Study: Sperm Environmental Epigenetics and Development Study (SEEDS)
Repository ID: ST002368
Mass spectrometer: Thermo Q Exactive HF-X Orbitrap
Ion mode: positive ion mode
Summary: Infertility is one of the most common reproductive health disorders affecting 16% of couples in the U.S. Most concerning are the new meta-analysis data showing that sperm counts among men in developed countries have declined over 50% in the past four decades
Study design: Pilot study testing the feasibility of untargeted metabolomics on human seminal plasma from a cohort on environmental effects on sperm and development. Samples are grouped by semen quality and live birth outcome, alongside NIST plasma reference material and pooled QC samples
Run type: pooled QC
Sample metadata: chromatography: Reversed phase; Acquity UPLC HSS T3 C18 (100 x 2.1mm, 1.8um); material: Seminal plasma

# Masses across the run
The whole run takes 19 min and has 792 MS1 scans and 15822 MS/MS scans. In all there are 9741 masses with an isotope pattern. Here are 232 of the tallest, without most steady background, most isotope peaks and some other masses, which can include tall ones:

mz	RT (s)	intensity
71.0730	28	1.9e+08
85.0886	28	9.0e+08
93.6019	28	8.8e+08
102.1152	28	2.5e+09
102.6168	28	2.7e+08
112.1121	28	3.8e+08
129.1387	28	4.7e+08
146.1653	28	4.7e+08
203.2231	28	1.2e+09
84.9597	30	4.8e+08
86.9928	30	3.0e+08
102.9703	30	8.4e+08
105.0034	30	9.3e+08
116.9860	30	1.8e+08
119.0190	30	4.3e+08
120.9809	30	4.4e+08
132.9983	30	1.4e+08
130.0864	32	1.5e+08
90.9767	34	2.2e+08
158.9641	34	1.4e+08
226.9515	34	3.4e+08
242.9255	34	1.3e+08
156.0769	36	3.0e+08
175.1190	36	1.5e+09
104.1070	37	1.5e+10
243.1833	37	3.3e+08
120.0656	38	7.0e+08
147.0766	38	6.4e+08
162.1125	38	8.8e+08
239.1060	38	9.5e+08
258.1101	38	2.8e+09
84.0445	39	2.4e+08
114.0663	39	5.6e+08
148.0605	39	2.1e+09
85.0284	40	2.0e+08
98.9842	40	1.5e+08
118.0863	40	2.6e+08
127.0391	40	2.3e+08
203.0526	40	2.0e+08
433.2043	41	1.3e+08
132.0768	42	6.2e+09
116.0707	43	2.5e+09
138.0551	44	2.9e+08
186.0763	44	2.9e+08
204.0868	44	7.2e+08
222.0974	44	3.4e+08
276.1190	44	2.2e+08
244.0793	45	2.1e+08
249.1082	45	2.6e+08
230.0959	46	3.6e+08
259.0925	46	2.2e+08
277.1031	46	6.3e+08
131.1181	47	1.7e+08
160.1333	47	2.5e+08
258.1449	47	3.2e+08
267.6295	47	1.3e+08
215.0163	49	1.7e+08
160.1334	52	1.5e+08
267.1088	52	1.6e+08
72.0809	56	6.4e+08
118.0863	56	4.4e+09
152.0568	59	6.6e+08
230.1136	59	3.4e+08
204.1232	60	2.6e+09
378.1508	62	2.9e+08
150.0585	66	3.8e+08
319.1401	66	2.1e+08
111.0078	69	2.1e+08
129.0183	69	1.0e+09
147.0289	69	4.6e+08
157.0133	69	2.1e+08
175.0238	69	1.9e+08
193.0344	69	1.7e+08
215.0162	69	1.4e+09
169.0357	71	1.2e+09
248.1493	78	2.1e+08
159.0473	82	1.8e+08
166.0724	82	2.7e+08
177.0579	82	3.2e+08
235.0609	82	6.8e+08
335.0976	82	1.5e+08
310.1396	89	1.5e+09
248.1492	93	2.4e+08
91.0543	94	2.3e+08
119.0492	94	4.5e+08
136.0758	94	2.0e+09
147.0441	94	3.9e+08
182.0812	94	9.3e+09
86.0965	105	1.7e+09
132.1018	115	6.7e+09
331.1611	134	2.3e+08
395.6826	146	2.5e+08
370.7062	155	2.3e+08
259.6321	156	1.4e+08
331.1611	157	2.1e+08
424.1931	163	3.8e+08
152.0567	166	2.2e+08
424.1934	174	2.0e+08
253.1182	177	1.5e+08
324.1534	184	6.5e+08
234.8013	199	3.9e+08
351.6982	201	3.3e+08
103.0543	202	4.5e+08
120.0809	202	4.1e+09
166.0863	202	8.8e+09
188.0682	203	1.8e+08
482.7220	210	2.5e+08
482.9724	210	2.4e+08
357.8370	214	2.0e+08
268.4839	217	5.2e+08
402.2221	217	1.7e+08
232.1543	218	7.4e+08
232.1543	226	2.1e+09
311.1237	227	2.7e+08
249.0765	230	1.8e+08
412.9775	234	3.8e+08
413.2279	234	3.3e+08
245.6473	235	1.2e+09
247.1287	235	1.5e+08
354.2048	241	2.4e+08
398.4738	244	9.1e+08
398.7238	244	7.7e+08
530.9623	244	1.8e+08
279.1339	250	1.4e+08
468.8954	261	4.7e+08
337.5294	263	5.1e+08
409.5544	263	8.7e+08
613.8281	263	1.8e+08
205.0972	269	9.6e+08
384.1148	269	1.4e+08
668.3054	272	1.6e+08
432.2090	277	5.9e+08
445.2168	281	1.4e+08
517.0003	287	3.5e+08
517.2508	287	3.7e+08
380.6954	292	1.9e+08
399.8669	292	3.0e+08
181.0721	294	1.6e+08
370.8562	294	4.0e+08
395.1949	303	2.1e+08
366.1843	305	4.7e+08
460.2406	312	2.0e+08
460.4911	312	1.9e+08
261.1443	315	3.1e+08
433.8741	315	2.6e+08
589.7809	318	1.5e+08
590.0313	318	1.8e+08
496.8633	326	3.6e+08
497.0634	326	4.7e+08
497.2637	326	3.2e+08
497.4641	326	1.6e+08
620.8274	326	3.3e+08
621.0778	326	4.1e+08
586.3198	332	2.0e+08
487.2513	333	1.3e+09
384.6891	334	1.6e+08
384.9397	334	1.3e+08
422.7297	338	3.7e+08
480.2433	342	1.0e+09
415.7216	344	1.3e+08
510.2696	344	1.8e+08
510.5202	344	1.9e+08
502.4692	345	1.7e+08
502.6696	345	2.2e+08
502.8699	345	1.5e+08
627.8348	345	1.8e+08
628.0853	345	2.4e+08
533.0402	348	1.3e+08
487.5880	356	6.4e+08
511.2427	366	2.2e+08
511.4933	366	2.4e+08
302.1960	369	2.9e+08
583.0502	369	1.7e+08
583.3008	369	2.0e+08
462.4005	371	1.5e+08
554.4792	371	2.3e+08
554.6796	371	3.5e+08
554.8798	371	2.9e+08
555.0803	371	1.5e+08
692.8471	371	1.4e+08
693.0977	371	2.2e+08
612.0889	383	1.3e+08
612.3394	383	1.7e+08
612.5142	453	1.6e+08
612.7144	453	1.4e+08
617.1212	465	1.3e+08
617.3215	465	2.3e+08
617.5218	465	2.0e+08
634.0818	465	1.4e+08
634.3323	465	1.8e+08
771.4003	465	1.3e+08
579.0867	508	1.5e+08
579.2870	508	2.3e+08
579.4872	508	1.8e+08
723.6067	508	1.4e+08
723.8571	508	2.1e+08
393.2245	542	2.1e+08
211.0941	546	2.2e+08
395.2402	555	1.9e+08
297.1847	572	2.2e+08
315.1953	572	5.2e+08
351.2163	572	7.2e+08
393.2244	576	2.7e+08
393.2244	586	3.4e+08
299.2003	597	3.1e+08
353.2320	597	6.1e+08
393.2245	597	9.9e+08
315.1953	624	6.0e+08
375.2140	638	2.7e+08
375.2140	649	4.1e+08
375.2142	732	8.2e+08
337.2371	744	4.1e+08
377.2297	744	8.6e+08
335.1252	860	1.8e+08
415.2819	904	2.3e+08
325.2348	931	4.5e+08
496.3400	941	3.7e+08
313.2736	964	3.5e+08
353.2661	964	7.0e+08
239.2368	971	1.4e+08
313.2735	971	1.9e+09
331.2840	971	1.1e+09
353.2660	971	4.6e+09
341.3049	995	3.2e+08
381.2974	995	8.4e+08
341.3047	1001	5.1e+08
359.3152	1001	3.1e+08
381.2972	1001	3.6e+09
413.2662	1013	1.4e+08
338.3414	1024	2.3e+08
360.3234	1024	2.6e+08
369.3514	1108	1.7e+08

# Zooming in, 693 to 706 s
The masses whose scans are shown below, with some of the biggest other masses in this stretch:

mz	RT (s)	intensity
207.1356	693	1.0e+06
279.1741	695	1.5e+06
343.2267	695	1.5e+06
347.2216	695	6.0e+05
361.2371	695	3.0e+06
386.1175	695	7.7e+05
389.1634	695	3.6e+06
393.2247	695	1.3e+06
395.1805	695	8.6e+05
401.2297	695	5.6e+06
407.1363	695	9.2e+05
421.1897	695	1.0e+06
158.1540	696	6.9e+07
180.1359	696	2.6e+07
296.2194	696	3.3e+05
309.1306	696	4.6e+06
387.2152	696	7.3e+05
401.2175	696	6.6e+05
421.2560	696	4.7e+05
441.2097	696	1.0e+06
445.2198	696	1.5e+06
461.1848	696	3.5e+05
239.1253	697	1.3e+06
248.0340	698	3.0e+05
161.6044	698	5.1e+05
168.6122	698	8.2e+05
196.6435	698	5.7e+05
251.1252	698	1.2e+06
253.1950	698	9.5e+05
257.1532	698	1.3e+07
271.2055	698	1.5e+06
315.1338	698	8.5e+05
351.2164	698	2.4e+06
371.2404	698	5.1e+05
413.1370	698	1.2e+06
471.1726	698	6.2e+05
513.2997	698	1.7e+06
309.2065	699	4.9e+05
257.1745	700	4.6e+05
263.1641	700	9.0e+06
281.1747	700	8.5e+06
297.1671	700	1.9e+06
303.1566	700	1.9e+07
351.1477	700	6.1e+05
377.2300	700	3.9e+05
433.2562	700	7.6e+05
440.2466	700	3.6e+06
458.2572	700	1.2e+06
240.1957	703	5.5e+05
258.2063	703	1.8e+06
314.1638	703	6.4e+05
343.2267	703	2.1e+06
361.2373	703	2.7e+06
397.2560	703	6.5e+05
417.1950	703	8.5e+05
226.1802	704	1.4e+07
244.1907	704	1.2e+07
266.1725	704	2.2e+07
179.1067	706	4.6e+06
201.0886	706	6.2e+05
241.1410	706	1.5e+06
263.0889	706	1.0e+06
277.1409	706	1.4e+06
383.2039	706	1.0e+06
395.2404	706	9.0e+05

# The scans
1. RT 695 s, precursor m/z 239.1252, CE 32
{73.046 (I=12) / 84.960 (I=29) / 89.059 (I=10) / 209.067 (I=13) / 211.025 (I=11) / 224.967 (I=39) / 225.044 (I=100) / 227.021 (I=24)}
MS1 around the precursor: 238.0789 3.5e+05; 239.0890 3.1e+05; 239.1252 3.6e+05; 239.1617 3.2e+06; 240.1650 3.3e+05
Likely siloxane background ion. The spectrum may be mixed.

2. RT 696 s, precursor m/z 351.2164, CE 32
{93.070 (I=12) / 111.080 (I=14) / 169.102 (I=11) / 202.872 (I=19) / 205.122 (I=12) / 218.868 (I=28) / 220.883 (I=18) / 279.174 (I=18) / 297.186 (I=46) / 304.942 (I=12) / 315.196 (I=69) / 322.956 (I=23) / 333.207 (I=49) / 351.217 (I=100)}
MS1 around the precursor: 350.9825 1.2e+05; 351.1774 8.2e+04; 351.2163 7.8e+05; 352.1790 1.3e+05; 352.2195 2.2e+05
C20H31O5+; most likely C20H30O5 as [M+H]+. No structure assigned.
Possible structures for C20H30O5 [M+H]+ (probability): 12% 19-hydroxy-PGB2, CC(O)CCCC(O)C=CC1=C(CC=CCCCC(=O)O)C(=O)CC1 | 88% other
Fragment ions: 351.217 C20H31O5+ (precursor) | 333.207 C20H29O4+ (loss of H2O) | 315.196 C20H27O3+ (loss of 2 H2O) | 297.186 C20H25O2+ (loss of 3 H2O) | 279.174 C20H23O+ | 205.122 C13H17O2+ (loss of C7H14O3) | 169.102 C13H13+ | 111.080 C7H11O+ | 93.070 C7H9+

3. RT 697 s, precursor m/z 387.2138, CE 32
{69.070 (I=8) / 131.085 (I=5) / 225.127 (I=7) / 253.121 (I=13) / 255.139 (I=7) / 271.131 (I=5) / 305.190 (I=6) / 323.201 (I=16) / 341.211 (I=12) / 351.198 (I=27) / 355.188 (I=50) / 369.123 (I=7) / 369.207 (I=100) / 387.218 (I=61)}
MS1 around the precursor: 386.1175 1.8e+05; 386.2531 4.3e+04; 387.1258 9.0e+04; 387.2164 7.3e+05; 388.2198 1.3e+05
Losses from the precursor: CH4O to 355.188. Fragments with one fitting formula: 131.085 C10H11+, 69.070 C5H9+. Formula: undetermined. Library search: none.

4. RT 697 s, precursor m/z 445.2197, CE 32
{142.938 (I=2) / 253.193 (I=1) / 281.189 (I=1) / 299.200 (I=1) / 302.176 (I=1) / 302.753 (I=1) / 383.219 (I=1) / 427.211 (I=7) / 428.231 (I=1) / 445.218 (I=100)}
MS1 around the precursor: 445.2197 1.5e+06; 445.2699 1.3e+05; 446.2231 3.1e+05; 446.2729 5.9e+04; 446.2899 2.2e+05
Best ion formula, uncertain: C23H34NaO7+.
Fragment ions: 445.218 C23H34NaO7+ (precursor) | 427.211 C23H32NaO6+ (loss of H2O) | 383.219 C22H32NaO4+ (loss of CH2O3) | 281.189 C18H26NaO+ (loss of C5H8O6)

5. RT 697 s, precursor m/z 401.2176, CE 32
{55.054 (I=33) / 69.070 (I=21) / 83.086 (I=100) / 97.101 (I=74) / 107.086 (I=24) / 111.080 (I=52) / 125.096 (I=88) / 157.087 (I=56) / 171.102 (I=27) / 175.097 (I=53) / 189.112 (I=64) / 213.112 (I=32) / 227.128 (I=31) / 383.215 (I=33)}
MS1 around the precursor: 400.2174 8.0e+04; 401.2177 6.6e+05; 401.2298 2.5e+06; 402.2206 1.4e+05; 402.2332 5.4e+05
Best ion formula, uncertain: C20H33O8+. The spectrum may be mixed.
Fragment ions: 227.128 C12H19O4+ (loss of C8H14O4) | 213.112 C11H17O4+ (loss of C9H16O4) | 189.112 C9H17O4+ | 175.097 C8H15O4+ | 171.102 C9H15O3+ | 157.087 C8H13O3+ | 125.096 C8H13O+ | 111.080 C7H11O+ | 107.086 C8H11+ | 97.101 C7H13+ | 83.086 C6H11+ | 69.070 C5H9+ | 55.054 C4H7+

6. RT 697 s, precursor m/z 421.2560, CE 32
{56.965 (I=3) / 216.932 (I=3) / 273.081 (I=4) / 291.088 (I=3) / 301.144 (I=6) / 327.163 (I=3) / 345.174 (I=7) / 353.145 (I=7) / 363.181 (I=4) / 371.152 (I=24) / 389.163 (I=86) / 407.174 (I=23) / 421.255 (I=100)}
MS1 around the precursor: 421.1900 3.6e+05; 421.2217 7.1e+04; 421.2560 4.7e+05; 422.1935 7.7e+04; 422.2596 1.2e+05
Best ion formula, uncertain: C22H38NaO6+. This scan alone may not settle the call. Some main peaks are unassigned, so the spectrum may be mixed. The spectrum may be mixed.

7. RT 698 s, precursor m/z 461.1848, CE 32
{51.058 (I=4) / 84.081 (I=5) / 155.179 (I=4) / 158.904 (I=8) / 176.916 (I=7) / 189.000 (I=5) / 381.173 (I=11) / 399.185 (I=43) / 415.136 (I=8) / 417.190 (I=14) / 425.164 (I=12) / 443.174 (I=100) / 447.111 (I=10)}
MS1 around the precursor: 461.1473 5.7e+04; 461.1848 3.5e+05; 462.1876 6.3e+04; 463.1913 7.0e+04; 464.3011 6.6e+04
Losses from the precursor: H2O to 443.174, 2 H2O to 425.164. Fragments with one fitting formula: 84.081 C5H10N+. Ranked ion formulas (unconfirmed): C22H29N4O5S+, score 0.22. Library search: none.

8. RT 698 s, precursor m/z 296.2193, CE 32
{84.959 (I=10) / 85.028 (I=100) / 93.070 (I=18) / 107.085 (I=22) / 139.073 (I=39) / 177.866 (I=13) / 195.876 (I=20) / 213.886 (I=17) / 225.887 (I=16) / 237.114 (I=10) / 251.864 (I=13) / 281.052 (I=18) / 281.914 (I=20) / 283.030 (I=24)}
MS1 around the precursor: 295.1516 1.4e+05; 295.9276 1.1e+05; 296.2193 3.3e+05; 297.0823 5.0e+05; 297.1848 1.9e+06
Likely inorganic or metal-containing ion. This scan alone may not settle the call.

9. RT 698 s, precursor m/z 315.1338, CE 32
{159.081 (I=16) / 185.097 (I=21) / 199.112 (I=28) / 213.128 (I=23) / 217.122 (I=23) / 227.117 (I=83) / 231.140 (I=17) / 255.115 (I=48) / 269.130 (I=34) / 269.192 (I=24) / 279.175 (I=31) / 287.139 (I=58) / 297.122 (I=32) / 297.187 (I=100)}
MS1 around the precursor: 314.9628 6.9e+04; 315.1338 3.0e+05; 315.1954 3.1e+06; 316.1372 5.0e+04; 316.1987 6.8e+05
Best ion formula, uncertain: C17H19N2O4+. This scan alone may not settle the call. The spectrum may be mixed.
Fragment ions: 287.139 C16H19N2O3+ (loss of CO) | 227.117 C14H15N2O+ (loss of C3H4O3) | 217.122 C14H17O2+ (loss of C3H2N2O2) | 213.128 C15H17O+ (loss of C2H2N2O3) | 199.112 C14H15O+ (loss of C3H4N2O3) | 185.097 C13H13O+ (loss of C4H6N2O3) | 159.081 C11H11O+ (loss of C6H8N2O3)

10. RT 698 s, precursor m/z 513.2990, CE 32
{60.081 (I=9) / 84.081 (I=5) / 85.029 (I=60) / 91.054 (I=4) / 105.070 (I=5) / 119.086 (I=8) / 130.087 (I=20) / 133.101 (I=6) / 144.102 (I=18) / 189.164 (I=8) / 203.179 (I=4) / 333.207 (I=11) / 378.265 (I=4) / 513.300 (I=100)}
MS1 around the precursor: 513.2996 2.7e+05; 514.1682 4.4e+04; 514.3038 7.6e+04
Ranked ion formulas (unconfirmed): C26H45N2O6S+, score 0.59. If C26H45N2O6S+: fragment formulas: 378.265 C22H36NO4+, 333.207 C20H29O4+, 203.179 C15H23+, 189.164 C14H21+, 144.102 C7H14NO2+, 133.101 C10H13+, 130.087 C6H12NO2+, 119.086 C9H11+, 105.070 C8H9+, 91.054 C7H7+, 85.029 C4H5O2+, 84.081 C5H10N+, 60.081 C3H10N+. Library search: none.

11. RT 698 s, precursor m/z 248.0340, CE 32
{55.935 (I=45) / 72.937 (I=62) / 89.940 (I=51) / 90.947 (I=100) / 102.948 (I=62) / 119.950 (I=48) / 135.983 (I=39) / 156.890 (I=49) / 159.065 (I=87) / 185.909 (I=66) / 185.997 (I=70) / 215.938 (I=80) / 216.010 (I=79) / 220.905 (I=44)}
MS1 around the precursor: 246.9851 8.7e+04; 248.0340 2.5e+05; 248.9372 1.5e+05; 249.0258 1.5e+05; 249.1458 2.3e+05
Likely inorganic or metal-containing ion.

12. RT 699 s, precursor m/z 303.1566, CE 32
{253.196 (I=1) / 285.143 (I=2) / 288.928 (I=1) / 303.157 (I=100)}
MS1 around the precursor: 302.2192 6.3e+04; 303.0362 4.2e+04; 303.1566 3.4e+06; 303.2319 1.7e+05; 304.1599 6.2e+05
Best ion formula, uncertain: C16H24NaO4+. This scan alone may not settle the call.

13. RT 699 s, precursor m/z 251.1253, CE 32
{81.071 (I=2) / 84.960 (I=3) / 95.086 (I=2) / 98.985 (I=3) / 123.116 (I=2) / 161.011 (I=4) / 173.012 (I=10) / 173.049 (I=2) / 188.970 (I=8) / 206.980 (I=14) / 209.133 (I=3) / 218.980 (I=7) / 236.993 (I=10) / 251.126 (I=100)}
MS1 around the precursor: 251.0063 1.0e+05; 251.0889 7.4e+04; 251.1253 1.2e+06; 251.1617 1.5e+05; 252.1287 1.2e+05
Composition C12H20NaO4+; not identified further. Another ion of the same compound would help confirm this.

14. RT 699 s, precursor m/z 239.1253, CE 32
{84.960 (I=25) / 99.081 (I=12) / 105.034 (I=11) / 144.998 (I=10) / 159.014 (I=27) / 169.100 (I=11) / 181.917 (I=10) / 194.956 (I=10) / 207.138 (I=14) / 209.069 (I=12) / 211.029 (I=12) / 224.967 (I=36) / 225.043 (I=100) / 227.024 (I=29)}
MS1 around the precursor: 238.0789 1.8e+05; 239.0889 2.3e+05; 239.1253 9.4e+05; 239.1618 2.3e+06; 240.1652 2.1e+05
Likely siloxane background ion. The spectrum may be mixed.

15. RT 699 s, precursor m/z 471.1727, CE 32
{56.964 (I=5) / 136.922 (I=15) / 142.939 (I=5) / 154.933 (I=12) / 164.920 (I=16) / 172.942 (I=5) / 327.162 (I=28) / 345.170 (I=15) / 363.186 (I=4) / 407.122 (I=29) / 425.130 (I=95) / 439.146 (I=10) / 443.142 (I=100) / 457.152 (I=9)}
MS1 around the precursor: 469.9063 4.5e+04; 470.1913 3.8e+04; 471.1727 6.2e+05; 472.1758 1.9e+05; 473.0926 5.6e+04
Losses from the precursor: C2H4 to 443.142, CH4O to 439.146. Formula: undetermined. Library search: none.

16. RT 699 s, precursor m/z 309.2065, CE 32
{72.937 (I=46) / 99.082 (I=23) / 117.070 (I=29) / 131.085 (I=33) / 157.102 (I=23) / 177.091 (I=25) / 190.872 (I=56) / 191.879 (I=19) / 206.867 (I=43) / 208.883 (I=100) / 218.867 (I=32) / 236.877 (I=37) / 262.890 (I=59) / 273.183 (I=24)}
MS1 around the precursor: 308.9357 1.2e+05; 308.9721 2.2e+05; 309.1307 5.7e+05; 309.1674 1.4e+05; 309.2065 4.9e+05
Fragments with one fitting formula: 117.070 C9H9+. Formula: undetermined. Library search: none. The spectrum may be mixed.

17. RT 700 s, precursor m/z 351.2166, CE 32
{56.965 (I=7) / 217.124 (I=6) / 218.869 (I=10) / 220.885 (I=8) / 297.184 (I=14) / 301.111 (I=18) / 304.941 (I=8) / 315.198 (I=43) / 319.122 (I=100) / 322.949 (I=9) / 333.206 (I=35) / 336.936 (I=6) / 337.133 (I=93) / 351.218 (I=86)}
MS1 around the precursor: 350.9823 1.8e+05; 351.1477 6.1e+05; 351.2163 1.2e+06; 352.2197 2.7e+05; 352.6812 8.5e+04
C20H31O5+; most likely C20H30O5 as [M+H]+. No structure assigned. Some main peaks are unassigned, so the spectrum may be mixed.

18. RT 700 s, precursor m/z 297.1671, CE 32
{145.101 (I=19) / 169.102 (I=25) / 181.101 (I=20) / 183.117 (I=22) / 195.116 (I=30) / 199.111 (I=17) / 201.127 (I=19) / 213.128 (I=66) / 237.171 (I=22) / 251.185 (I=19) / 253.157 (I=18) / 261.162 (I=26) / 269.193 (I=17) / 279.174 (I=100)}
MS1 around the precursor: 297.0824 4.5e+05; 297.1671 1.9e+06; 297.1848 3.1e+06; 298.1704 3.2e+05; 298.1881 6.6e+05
Best ion formula, uncertain: C14H26NaO5+. Another ion of the same compound would help confirm this. The spectrum may be mixed.

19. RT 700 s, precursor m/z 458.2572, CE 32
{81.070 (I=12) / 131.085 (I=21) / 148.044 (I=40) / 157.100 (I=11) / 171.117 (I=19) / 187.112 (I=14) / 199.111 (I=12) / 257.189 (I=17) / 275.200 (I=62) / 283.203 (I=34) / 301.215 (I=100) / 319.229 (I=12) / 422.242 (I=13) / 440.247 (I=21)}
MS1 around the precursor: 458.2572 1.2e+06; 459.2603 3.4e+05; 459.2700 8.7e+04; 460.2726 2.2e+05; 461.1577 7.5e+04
C23H40NO6S+; most likely C23H39NO6S as [M+H]+. No structure assigned.

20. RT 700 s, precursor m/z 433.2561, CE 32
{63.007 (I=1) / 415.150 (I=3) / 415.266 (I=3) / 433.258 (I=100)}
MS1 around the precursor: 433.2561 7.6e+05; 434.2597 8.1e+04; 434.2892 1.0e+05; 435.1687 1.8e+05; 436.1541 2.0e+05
Best ion formula, uncertain: C23H38NaO6+. This scan alone may not settle the call.

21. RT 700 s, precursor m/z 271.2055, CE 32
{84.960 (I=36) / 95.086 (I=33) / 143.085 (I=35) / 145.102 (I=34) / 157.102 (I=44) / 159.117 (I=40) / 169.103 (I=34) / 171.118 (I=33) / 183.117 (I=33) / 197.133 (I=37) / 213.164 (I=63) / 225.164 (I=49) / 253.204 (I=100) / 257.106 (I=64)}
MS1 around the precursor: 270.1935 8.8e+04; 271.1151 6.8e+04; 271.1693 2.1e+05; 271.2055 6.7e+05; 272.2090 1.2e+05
Losses from the precursor: C2H6O to 225.164. Fragments with one fitting formula: 159.117 C12H15+, 157.102 C12H13+, 143.085 C11H11+, 95.086 C7H11+. Formula: undetermined. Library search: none.

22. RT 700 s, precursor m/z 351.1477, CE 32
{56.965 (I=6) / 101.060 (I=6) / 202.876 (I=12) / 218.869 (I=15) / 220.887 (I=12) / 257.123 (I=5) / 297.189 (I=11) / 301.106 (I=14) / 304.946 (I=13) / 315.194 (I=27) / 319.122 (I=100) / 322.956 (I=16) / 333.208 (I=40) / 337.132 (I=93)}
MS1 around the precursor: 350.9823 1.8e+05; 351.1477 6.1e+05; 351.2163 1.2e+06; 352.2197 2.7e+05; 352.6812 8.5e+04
Losses from the precursor: CH4O to 319.122. Fragments with one fitting formula: 101.060 C5H9O2+. Formula: undetermined. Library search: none. The spectrum may be mixed.

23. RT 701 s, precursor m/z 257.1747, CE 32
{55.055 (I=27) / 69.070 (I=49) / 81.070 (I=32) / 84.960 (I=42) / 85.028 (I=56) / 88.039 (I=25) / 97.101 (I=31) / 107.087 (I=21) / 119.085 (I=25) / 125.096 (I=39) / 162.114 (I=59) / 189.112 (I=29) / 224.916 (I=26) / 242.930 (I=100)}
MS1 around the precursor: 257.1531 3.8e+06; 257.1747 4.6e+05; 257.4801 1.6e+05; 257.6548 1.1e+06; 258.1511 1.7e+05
Best ion formula, uncertain: C14H25O4+. The spectrum may be mixed.

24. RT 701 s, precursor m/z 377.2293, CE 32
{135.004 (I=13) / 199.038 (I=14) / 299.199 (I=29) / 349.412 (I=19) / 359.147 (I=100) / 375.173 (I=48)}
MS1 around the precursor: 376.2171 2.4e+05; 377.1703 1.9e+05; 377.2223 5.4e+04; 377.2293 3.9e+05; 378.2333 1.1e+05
Best ion formula, uncertain: C20H34NaO5+. Another ion of the same compound would help confirm this.

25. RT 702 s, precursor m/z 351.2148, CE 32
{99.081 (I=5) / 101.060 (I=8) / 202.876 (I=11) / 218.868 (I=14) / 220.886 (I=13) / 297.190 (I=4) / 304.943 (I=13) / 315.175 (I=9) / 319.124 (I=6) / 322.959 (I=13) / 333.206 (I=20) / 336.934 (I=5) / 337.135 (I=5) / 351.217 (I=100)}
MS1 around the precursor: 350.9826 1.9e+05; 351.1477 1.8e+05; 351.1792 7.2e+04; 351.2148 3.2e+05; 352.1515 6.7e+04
Best ion formula, uncertain: C20H31O5+. The spectrum may be mixed.

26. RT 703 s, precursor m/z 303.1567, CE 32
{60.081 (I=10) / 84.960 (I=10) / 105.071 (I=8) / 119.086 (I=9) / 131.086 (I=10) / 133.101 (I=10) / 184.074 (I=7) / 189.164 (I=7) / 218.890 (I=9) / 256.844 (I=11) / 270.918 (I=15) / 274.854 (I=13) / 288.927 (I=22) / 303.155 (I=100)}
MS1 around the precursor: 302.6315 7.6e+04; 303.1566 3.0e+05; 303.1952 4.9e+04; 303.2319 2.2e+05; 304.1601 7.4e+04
Fragments with one fitting formula: 133.101 C10H13+, 131.086 C10H11+, 119.086 C9H11+, 60.081 C3H10N+. Formula: undetermined. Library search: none. The spectrum may be mixed.

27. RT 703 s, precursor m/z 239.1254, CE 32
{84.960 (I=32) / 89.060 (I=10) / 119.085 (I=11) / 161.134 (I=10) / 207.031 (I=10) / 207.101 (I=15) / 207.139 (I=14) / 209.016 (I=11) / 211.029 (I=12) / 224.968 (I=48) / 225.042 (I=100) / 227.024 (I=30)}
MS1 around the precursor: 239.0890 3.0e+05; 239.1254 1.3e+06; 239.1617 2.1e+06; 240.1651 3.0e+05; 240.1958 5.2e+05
Likely siloxane background ion. The spectrum may be mixed.

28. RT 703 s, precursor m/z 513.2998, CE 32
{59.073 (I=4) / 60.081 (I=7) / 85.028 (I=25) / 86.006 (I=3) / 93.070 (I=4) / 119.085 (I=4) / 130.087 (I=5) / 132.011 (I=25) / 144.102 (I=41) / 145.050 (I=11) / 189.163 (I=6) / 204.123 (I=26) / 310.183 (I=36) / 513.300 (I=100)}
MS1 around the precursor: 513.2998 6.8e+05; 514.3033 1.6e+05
Fragments with one fitting formula: 145.050 C6H9O4+, 144.102 C7H14NO2+, 130.087 C6H12NO2+, 119.085 C9H11+, 93.070 C7H9+, 85.028 C4H5O2+, 60.081 C3H10N+. Possible markers: 85.028 (the acylcarnitine marker). Ranked ion formulas (unconfirmed): C26H45N2O6S+, score 0.45. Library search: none.

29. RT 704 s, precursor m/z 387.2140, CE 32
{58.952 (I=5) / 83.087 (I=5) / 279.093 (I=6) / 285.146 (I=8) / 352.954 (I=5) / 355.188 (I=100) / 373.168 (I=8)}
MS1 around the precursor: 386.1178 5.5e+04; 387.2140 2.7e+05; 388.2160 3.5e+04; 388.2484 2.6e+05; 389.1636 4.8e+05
C21H32NaO5+; most likely C21H32O5 as [M+Na]+. No structure assigned.
Fragment ions: 355.188 C20H28NaO4+ (loss of CH4O) | 285.146 C16H22NaO3+ (loss of C5H10O2)

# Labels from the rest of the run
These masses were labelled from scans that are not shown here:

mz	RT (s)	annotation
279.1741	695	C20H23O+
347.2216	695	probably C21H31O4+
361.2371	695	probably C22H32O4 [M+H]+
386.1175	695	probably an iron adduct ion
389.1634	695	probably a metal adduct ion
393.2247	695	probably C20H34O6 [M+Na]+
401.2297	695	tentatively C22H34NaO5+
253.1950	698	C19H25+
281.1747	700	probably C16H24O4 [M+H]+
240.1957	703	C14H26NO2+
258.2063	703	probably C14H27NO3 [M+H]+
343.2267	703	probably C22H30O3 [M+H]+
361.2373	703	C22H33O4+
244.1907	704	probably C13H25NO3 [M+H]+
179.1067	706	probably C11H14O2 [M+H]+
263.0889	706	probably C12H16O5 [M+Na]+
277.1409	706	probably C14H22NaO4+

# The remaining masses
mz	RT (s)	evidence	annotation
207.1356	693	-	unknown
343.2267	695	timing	probably [M+H-H2O]+ of the molecule that gives 361.2371 (C22H32O4)
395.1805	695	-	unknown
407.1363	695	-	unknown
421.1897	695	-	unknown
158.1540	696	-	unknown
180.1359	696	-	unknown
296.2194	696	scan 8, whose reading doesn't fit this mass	unknown
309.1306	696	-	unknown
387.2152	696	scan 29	probably C21H32O5 [M+Na]+
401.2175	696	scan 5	tentatively C20H33O8+ (the spectrum may be mixed)
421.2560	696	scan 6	tentatively C22H38NaO6+ (the spectrum may be mixed)
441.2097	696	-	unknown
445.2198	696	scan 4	tentatively C23H34NaO7+
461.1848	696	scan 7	unknown
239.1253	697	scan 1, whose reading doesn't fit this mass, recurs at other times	unknown (perhaps background, or a peak's tail)
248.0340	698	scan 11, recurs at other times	probably an inorganic or metal-containing ion (perhaps background, or a peak's tail)
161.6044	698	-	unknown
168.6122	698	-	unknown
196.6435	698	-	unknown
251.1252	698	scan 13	probably C12H20NaO4+
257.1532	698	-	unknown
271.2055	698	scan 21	unknown
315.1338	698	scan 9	tentatively C17H19N2O4+ (the spectrum may be mixed)
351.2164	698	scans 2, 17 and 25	probably C20H30O5 [M+H]+
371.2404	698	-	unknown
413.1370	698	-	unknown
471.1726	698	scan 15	unknown
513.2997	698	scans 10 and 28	unknown
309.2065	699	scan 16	unknown
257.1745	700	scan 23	tentatively C14H25O4+ (the spectrum may be mixed)
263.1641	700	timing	probably [M+H-H2O]+ of the molecule that gives 281.1747 (C16H24O4)
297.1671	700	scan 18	tentatively C14H26NaO5+ (the spectrum may be mixed)
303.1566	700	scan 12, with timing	probably [M+Na]+ of the molecule that gives 281.1747 (C16H24O4)
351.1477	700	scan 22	unknown
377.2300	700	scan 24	tentatively C20H34NaO5+
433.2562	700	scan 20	tentatively C23H38NaO6+
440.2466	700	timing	probably [M+H-H2O]+ of the molecule that gives 458.2572 (C23H39NO6S)
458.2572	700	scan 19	probably C23H39NO6S [M+H]+
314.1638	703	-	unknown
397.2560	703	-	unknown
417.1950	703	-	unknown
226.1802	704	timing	probably [M+H-H2O]+ of the molecule that gives 244.1907 (C13H25NO3)
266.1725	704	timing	probably [M+Na]+ of the molecule that gives 244.1907 (C13H25NO3)
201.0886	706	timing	probably [M+Na]+ of the molecule that gives 179.1067 (C11H14O2)
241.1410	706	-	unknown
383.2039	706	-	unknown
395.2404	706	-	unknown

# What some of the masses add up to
- At 695 s, 2 masses probably come from one molecule, C22H32O4: 361.2371 [M+H]+ and 343.2267 [M+H-H2O]+.
- At 700 s, 2 masses probably come from one molecule, C23H39NO6S: 458.2572 [M+H]+ and 440.2466 [M+H-H2O]+.
- At 700 s, 3 masses probably come from one molecule, C16H24O4: 281.1747 [M+H]+, 303.1566 [M+Na]+ and 263.1641 [M+H-H2O]+.
- At 704 s, 3 masses probably come from one molecule, C13H25NO3: 244.1907 [M+H]+, 266.1725 [M+Na]+ and 226.1802 [M+H-H2O]+.
- At 706 s, 2 masses probably come from one molecule, C11H14O2: 179.1067 [M+H]+ and 201.0886 [M+Na]+.